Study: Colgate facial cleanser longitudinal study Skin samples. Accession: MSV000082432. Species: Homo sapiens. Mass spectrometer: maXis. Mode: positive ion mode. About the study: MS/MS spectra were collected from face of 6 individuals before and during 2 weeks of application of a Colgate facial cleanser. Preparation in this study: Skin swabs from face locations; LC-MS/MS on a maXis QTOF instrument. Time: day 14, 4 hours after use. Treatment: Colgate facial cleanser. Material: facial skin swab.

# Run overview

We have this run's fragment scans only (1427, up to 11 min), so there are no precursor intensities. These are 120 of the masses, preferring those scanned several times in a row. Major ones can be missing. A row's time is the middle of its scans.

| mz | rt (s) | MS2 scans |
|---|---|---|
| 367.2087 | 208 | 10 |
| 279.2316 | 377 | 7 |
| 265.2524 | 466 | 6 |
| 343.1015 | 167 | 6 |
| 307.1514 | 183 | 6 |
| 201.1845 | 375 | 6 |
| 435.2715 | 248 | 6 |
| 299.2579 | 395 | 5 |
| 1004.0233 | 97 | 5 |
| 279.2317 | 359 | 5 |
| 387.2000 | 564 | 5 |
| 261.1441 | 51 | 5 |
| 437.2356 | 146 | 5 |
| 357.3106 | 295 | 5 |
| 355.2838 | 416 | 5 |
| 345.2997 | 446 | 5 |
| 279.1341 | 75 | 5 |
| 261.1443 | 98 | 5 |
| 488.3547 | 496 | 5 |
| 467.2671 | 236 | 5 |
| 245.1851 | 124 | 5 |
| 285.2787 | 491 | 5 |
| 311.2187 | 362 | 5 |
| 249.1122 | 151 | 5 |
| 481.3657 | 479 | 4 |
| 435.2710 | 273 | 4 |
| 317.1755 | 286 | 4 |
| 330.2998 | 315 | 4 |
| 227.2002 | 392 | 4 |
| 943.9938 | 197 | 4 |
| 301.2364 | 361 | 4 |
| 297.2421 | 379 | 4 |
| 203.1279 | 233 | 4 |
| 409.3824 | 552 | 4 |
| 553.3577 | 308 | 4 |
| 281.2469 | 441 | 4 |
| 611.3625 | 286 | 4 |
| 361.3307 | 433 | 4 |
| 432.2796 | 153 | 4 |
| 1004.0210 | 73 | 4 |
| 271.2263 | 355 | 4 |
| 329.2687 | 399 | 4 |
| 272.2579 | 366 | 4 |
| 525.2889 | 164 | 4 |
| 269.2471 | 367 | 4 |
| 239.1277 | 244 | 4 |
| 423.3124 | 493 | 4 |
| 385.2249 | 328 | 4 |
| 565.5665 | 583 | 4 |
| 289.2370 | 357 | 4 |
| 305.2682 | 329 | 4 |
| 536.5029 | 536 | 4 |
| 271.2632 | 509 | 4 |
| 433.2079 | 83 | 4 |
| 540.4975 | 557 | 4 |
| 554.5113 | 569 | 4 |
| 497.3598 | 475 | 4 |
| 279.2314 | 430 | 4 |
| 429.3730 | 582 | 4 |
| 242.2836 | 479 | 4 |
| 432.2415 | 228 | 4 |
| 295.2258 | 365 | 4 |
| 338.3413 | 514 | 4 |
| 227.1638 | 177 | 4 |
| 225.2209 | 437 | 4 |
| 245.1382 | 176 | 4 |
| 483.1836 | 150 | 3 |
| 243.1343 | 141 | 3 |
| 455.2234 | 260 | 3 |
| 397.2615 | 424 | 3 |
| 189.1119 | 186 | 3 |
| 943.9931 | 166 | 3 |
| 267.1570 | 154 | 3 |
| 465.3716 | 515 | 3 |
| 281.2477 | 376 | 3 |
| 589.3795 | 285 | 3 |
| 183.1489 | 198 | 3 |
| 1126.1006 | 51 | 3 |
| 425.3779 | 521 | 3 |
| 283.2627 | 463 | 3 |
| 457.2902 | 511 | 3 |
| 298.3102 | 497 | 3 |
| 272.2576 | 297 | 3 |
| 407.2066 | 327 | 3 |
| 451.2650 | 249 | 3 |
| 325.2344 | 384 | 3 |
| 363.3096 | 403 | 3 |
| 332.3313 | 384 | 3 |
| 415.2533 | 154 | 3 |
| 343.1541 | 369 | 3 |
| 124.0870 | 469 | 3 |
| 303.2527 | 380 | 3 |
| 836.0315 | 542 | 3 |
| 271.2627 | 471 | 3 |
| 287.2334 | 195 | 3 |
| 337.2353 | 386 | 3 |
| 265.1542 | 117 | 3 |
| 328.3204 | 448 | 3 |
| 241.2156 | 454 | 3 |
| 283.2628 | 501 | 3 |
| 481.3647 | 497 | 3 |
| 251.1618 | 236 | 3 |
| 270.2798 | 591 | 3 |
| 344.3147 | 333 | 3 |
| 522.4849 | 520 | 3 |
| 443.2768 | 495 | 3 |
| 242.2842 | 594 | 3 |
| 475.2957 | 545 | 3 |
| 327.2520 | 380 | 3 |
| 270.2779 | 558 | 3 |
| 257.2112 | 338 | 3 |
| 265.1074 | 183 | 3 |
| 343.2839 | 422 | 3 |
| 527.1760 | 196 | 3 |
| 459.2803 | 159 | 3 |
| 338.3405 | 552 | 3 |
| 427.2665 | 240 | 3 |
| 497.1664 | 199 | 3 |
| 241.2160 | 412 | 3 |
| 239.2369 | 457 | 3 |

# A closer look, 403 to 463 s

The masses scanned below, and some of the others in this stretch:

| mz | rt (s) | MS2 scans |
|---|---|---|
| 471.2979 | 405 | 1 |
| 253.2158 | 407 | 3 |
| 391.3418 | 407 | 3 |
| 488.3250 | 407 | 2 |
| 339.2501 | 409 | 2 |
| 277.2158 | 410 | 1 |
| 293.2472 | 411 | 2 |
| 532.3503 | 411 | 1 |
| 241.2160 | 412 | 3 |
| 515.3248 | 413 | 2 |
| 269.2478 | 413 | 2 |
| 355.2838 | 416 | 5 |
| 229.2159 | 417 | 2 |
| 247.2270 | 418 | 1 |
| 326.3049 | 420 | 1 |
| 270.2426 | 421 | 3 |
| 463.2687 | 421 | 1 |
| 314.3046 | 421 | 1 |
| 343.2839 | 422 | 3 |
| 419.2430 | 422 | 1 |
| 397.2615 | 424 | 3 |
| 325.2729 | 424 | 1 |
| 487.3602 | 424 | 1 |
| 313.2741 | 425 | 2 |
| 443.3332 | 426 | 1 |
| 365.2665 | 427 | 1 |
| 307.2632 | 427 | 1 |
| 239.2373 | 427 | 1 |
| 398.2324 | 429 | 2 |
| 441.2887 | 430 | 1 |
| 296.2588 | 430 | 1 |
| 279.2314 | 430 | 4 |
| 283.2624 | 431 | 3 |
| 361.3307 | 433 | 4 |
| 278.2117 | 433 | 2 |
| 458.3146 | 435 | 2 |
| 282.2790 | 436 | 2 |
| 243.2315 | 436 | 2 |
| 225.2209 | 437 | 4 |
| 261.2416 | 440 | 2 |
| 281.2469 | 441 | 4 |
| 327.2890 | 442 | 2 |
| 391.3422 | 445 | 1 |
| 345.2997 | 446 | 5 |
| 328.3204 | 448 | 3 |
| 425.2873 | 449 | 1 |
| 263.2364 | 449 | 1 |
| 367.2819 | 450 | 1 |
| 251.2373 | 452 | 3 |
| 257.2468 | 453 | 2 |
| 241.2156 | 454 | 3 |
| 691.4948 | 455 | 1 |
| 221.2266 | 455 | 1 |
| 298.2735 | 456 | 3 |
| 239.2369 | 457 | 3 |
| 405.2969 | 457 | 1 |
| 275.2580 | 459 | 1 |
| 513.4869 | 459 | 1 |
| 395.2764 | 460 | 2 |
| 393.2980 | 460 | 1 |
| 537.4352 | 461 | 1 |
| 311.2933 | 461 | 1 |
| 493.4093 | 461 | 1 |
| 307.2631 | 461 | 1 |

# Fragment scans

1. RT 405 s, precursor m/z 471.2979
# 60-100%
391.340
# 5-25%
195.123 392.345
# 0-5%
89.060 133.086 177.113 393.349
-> Likely CCCCCCCCCCCCCCOCCOCCOCCOCCOS(=O)(=O)O or a close isomer (C22H46O8S, [M+H]+). Confidence 0.72. Likely class: Organic sulfuric acids and derivatives.
Assigned peaks: 391.340: C22H47O5+ | 195.123: C8H19O5+ | 133.086: C6H13O3+

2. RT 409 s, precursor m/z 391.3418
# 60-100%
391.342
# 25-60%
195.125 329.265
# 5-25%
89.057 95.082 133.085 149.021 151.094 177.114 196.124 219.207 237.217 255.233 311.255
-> Best ion formula, uncertain: C22H47O5+. This scan alone may not settle the call.

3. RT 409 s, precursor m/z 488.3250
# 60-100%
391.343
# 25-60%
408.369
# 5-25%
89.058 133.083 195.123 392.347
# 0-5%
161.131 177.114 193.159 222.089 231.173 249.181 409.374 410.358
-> Appears at about the same time as scan 1, and the two masses fit one molecule, C22H46O8S, as [M+H]+ there and [M+NH4]+ here. Tentatively CCCCCCCCCCCCCCOCCOCCOCCOCCOS(=O)(=O)O or a related isomer (C22H46O8S, [M+NH4]+). Confidence 0.60. Likely class: Organic sulfuric acids and derivatives.
Assigned peaks: 391.343: C22H47O5+ | 195.123: C8H19O5+

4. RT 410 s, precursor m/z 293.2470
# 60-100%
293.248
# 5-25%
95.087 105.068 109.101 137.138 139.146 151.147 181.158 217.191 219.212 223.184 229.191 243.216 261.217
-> Ion formula C19H33O2+; adduct and structure open.

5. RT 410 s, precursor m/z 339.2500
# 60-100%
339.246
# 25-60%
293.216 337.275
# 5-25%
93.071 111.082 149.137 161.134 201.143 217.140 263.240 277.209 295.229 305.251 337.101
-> Low-mass fragments fit 93.071 C7H9+.

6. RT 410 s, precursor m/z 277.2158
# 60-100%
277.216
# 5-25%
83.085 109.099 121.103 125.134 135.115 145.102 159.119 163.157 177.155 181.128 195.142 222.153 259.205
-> Ion formula C18H29O2+; adduct and structure open.

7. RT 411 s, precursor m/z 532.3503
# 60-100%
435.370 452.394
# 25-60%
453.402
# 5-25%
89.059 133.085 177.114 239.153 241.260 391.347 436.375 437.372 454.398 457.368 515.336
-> Tentatively CCCCCCCCCCCCCCOCCOCCOCCOCCOCCOS(=O)(=O)O or a related isomer (C24H50O9S, [M+NH4]+).

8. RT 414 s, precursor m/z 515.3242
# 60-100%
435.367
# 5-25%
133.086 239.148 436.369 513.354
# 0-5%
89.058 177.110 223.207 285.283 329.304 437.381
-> Appears at about the same time as scan 7, and the two masses fit one molecule, C24H50O9S, as [M+NH4]+ there and [M+H]+ here. Tentatively CCCCCCCCCCCCCCOCCOCCOCCOCCOCCOS(=O)(=O)O or a related isomer (C24H50O9S, [M+H]+). Confidence 0.62.
Assigned peaks: 435.367: C24H51O6+ | 239.148: C10H23O6+ | 133.086: C6H13O3+

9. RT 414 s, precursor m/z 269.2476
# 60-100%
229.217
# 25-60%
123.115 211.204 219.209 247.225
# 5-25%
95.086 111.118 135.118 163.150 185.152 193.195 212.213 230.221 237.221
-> Ion formula C17H33O2+; adduct and structure open. Confidence 1.00. Likely class: Fatty Acyls.
Assigned peaks: 237.221: C16H29O+ | 229.217: C14H29O2+ | 219.209: C16H27+ | 211.204: C14H27O+ | 193.195: C14H25+ | 185.152: C11H21O2+ | 123.115: C9H15+ | 95.086: C7H11+

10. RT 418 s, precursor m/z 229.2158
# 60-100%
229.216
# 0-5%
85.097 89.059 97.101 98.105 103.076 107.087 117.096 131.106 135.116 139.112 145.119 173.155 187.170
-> C14H29O2+; most likely C14H28O2 as [M+H]+. No structure assigned.

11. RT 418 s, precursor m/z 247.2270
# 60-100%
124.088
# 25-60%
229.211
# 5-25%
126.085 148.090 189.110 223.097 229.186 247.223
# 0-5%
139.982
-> Best ion formula, uncertain: C14H31O3+. This scan alone may not settle the call.

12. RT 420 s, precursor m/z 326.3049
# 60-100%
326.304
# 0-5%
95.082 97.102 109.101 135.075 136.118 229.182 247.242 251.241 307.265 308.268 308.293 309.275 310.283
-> Ion formula C20H40NO2+; adduct and structure open.

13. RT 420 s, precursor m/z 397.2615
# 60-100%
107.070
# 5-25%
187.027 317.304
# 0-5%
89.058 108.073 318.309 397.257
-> Tentatively 2-(2-pentadecoxyethoxy)ethyl hydrogen sulfate, CCCCCCCCCCCCCCCOCCOCCOS(=O)(=O)O or a related isomer (C19H40O6S, [M+H]+). Confidence 0.62.
Assigned peaks: 397.257: precursor | 317.304: C19H41O3+ | 187.027: C4H11O6S+ | 107.070: C4H11O3+

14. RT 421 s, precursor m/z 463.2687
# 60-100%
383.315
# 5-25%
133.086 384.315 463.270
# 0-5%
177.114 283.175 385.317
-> Likely 2-[2-(2-pentadecoxyethoxy)ethoxy]ethyl hydrogen sulfate, CCCCCCCCCCCCCCCOCCOCCOCCOS(=O)(=O)O or a close isomer (C21H44O7S, [M+Na]+). Confidence 0.70. Likely class: Organic sulfuric acids and derivatives.
Assigned peaks: 463.270: precursor | 383.315: C21H44NaO4+ | 283.175: C12H27O7+ | 133.086: C6H13O3+

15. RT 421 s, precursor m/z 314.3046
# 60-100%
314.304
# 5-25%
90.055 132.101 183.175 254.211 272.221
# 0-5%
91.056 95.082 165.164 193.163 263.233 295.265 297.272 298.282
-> Best ion formula, uncertain: C19H40NO2+.

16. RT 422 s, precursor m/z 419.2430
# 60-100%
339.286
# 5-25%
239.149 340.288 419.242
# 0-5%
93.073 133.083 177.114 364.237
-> Comes out with scan 13, and together they fit one molecule, C19H40O6S, as [M+H]+ there and [M+Na]+ here. The ion is then C19H40NaO6S+.
Possible structures for C19H40O6S [M+Na]+ (probability): 2-(2-pentadecoxyethoxy)ethyl hydrogen sulfate, CCCCCCCCCCCCCCCOCCOCCOS(=O)(=O)O 20% | 1,3-bis(2-ethylhexoxy)propan-2-yl hydrogen sulfate, CCCCC(CC)COCC(COCC(CC)CCCC)OS(=O)(=O)O 7% | [(2R)-3-hexadecoxy-2-hydroxypropyl] hydrogen sulfate, CCCCCCCCCCCCCCCCOCC(O)COS(=O)(=O)O 6% | 1,3-bis(6-methylheptoxy)propan-2-yl hydrogen sulfate, CC(C)CCCCCOCC(COCCCCCC(C)C)OS(=O)(=O)O 5% | not listed 62%
Assigned peaks: 419.242: precursor | 339.286: C19H40NaO3+ | 239.149: C10H23O6+

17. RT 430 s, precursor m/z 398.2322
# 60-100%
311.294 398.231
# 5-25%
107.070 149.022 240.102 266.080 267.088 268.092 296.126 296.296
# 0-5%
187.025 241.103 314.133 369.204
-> Ion formula C24H32NO4+; adduct and structure open. This scan alone may not settle the call.

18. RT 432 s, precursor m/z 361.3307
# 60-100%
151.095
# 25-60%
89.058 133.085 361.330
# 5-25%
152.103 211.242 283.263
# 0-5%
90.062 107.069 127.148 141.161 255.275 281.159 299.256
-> Ion formula C21H45O4+; adduct and structure open. Confidence 1.00. Likely class: Organooxygen compounds.
Assigned peaks: 361.330: precursor | 299.256: C18H35O3+ | 283.263: C18H35O2+ | 211.242: C15H31+ | 151.095: C6H15O4+

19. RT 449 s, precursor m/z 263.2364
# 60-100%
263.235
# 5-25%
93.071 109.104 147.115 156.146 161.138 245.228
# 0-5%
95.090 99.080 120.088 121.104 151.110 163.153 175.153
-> C18H31O+; most likely C18H30O as [M+H]+. No structure assigned.

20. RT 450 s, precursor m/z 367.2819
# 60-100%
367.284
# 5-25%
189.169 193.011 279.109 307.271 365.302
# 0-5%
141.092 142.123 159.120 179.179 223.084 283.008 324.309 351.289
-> Ion formula C20H40NaO4+; adduct and structure open. Another ion of the same compound would help confirm this.

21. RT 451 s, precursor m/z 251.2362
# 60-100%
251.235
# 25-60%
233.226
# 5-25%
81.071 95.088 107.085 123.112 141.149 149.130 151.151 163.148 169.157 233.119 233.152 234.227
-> Ion formula C17H31O+; adduct and structure open.

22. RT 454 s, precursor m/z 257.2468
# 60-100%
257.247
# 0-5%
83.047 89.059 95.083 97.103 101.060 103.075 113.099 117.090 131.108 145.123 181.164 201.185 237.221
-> C16H33O2+; most likely C16H32O2 as [M+H]+. No structure assigned.

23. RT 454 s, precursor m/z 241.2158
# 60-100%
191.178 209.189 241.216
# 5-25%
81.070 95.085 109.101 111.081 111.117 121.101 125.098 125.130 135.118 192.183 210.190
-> A weak lead: FA 14:1 methyl ester, C15H28O2, [M+H]+. Confidence 0.52.
Assigned peaks: 241.216: precursor | 209.189: C14H25O+ | 191.178: C14H23+ | 121.101: C9H13+ | 111.117: C8H15+ | 111.081: C7H11O+ | 109.101: C8H13+ | 95.085: C7H11+ | 81.070: C6H9+

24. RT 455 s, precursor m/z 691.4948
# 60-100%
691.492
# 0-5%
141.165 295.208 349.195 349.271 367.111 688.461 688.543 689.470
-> Best ion formula, uncertain: C35H72NaO11+. Another ion of the same compound would help confirm this.

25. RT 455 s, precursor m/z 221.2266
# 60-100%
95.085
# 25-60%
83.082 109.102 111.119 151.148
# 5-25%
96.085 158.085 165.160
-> Low-mass fragments fit 151.148 C11H19+, 109.102 C8H13+, 95.085 C7H11+.

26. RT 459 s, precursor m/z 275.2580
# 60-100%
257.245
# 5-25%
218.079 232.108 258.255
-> Best ion formula, uncertain: C16H35O3+. This scan alone may not settle the call. Confidence 0.77.
Assigned peaks: 257.245: C16H33O2+

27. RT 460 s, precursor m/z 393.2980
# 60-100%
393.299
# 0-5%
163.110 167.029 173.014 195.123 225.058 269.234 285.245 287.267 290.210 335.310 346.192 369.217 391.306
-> Best ion formula, uncertain: C24H41O4+. This scan alone may not settle the call.

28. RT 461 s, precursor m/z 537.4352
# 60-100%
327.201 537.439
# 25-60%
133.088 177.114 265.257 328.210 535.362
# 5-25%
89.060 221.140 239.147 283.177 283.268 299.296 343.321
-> Best ion formula, uncertain: C29H61O8+. This scan alone may not settle the call.

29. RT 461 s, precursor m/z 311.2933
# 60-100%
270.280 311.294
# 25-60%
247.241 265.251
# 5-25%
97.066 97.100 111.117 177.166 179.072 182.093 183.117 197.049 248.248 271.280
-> Best ion formula, uncertain: C20H39O2+. Some main peaks are unassigned, so the spectrum may be mixed.

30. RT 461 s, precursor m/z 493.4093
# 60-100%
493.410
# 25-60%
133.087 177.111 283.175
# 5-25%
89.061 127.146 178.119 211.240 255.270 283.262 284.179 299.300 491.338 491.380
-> Best ion formula, uncertain: C27H57O7+. This scan alone may not settle the call.

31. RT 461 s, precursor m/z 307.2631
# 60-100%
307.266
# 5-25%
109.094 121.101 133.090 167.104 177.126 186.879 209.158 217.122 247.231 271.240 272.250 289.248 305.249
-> Losses from the precursor: 2 H2O to 271.240. Low-mass fragments fit 121.101 C9H13+.

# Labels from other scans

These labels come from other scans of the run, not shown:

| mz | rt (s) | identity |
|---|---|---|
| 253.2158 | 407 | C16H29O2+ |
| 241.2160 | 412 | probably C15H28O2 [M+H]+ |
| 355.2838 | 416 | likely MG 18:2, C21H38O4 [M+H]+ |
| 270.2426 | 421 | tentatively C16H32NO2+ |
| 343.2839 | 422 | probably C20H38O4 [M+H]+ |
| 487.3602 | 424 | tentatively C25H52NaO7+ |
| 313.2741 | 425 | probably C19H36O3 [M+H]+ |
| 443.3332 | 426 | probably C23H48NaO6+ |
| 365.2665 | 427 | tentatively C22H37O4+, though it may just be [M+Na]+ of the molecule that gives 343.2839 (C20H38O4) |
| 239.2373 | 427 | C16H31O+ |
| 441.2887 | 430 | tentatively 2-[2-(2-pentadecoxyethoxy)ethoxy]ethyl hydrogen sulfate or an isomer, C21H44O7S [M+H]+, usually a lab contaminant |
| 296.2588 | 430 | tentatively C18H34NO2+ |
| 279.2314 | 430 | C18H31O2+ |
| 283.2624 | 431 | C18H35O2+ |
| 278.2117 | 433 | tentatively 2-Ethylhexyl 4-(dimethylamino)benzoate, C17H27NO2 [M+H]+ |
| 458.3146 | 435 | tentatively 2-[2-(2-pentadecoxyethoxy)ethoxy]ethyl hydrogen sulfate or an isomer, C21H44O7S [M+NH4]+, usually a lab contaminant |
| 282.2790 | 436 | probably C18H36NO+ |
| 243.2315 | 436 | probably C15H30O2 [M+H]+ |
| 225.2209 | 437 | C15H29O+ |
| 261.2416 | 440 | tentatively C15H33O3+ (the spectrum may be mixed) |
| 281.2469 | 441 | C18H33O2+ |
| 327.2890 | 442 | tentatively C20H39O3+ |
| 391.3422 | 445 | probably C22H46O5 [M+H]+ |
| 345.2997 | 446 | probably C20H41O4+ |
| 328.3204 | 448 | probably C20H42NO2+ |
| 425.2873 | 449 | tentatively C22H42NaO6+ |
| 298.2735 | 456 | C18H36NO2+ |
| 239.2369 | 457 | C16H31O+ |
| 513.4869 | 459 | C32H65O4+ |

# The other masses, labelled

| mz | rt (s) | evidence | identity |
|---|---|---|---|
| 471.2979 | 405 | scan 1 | likely CCCCCCCCCCCCCCOCCOCCOCCOCCOS(=O)(=O)O or an isomer, C22H46O8S [M+H]+, usually a lab contaminant |
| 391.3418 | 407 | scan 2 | tentatively C22H47O5+ |
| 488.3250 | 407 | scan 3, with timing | probably [M+NH4]+ of the molecule that gives 471.2979 (likely CCCCCCCCCCCCCCOCCOCCOCCOCCOS(=O)(=O)O or an isomer), usually a lab contaminant |
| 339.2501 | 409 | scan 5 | unknown |
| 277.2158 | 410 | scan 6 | probably C18H29O2+ |
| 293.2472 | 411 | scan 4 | probably C19H33O2+ |
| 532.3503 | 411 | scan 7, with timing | probably [M+NH4]+ of the molecule that gives 515.3248 (tentatively CCCCCCCCCCCCCCOCCOCCOCCOCCOCCOS(=O)(=O)O or an isomer), usually a lab contaminant |
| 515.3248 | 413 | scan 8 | tentatively CCCCCCCCCCCCCCOCCOCCOCCOCCOCCOS(=O)(=O)O or an isomer, C24H50O9S [M+H]+, usually a lab contaminant |
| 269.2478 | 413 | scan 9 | C17H33O2+ |
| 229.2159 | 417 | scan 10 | probably C14H28O2 [M+H]+ |
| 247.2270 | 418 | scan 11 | tentatively C14H31O3+ |
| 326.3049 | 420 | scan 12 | probably C20H40NO2+ |
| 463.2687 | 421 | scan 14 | likely 2-[2-(2-pentadecoxyethoxy)ethoxy]ethyl hydrogen sulfate or an isomer, C21H44O7S [M+Na]+, usually a lab contaminant |
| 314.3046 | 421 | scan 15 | tentatively C19H40NO2+ |
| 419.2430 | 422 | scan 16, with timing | probably [M+Na]+ of the molecule that gives 397.2615 (C19H40O6S), usually a lab contaminant |
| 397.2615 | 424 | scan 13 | tentatively 2-(2-pentadecoxyethoxy)ethyl hydrogen sulfate or an isomer, C19H40O6S [M+H]+, usually a lab contaminant |
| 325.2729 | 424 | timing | probably [M+H-H2O]+ of the molecule that gives 343.2839 (C20H38O4) |
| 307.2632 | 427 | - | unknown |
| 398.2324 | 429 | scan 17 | probably C24H32NO4+ |
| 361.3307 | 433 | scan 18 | C21H45O4+ |
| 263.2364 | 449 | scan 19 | probably C18H30O [M+H]+ |
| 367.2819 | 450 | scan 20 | probably C20H40NaO4+ |
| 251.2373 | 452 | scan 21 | probably C17H31O+ |
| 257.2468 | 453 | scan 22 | probably C16H32O2 [M+H]+ |
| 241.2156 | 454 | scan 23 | tentatively FA 14:1 methyl ester, C15H28O2 [M+H]+ |
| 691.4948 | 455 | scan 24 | tentatively C35H72NaO11+ |
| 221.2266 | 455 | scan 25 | unknown |
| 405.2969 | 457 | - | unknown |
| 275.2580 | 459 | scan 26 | tentatively C16H35O3+ |
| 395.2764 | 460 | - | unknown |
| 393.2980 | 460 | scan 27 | tentatively C24H41O4+ |
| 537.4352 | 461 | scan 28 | tentatively C29H61O8+, in a PEG-type series, so probably a contaminant |
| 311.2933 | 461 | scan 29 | tentatively C20H39O2+ (the spectrum may be mixed) |
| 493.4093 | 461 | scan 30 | tentatively C27H57O7+, in a PEG-type series, so probably a contaminant |
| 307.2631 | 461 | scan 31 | unknown |

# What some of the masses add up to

- At 405 s, 2 masses probably come from one molecule, likely CCCCCCCCCCCCCCOCCOCCOCCOCCOS(=O)(=O)O or an isomer (C22H46O8S), usually a lab contaminant: 471.2979 [M+H]+ and 488.3250 [M+NH4]+.
- At 413 s, 2 masses probably come from one molecule, tentatively CCCCCCCCCCCCCCOCCOCCOCCOCCOCCOS(=O)(=O)O or an isomer (C24H50O9S), usually a lab contaminant: 515.3248 [M+H]+ and 532.3503 [M+NH4]+.
- At 422 s, 2 masses probably come from one molecule, C20H38O4: 343.2839 [M+H]+ and 325.2729 [M+H-H2O]+.
- At 424 s, 2 masses probably come from one molecule, tentatively 2-(2-pentadecoxyethoxy)ethyl hydrogen sulfate or an isomer (C19H40O6S), usually a lab contaminant: 397.2615 [M+H]+ and 419.2430 [M+Na]+.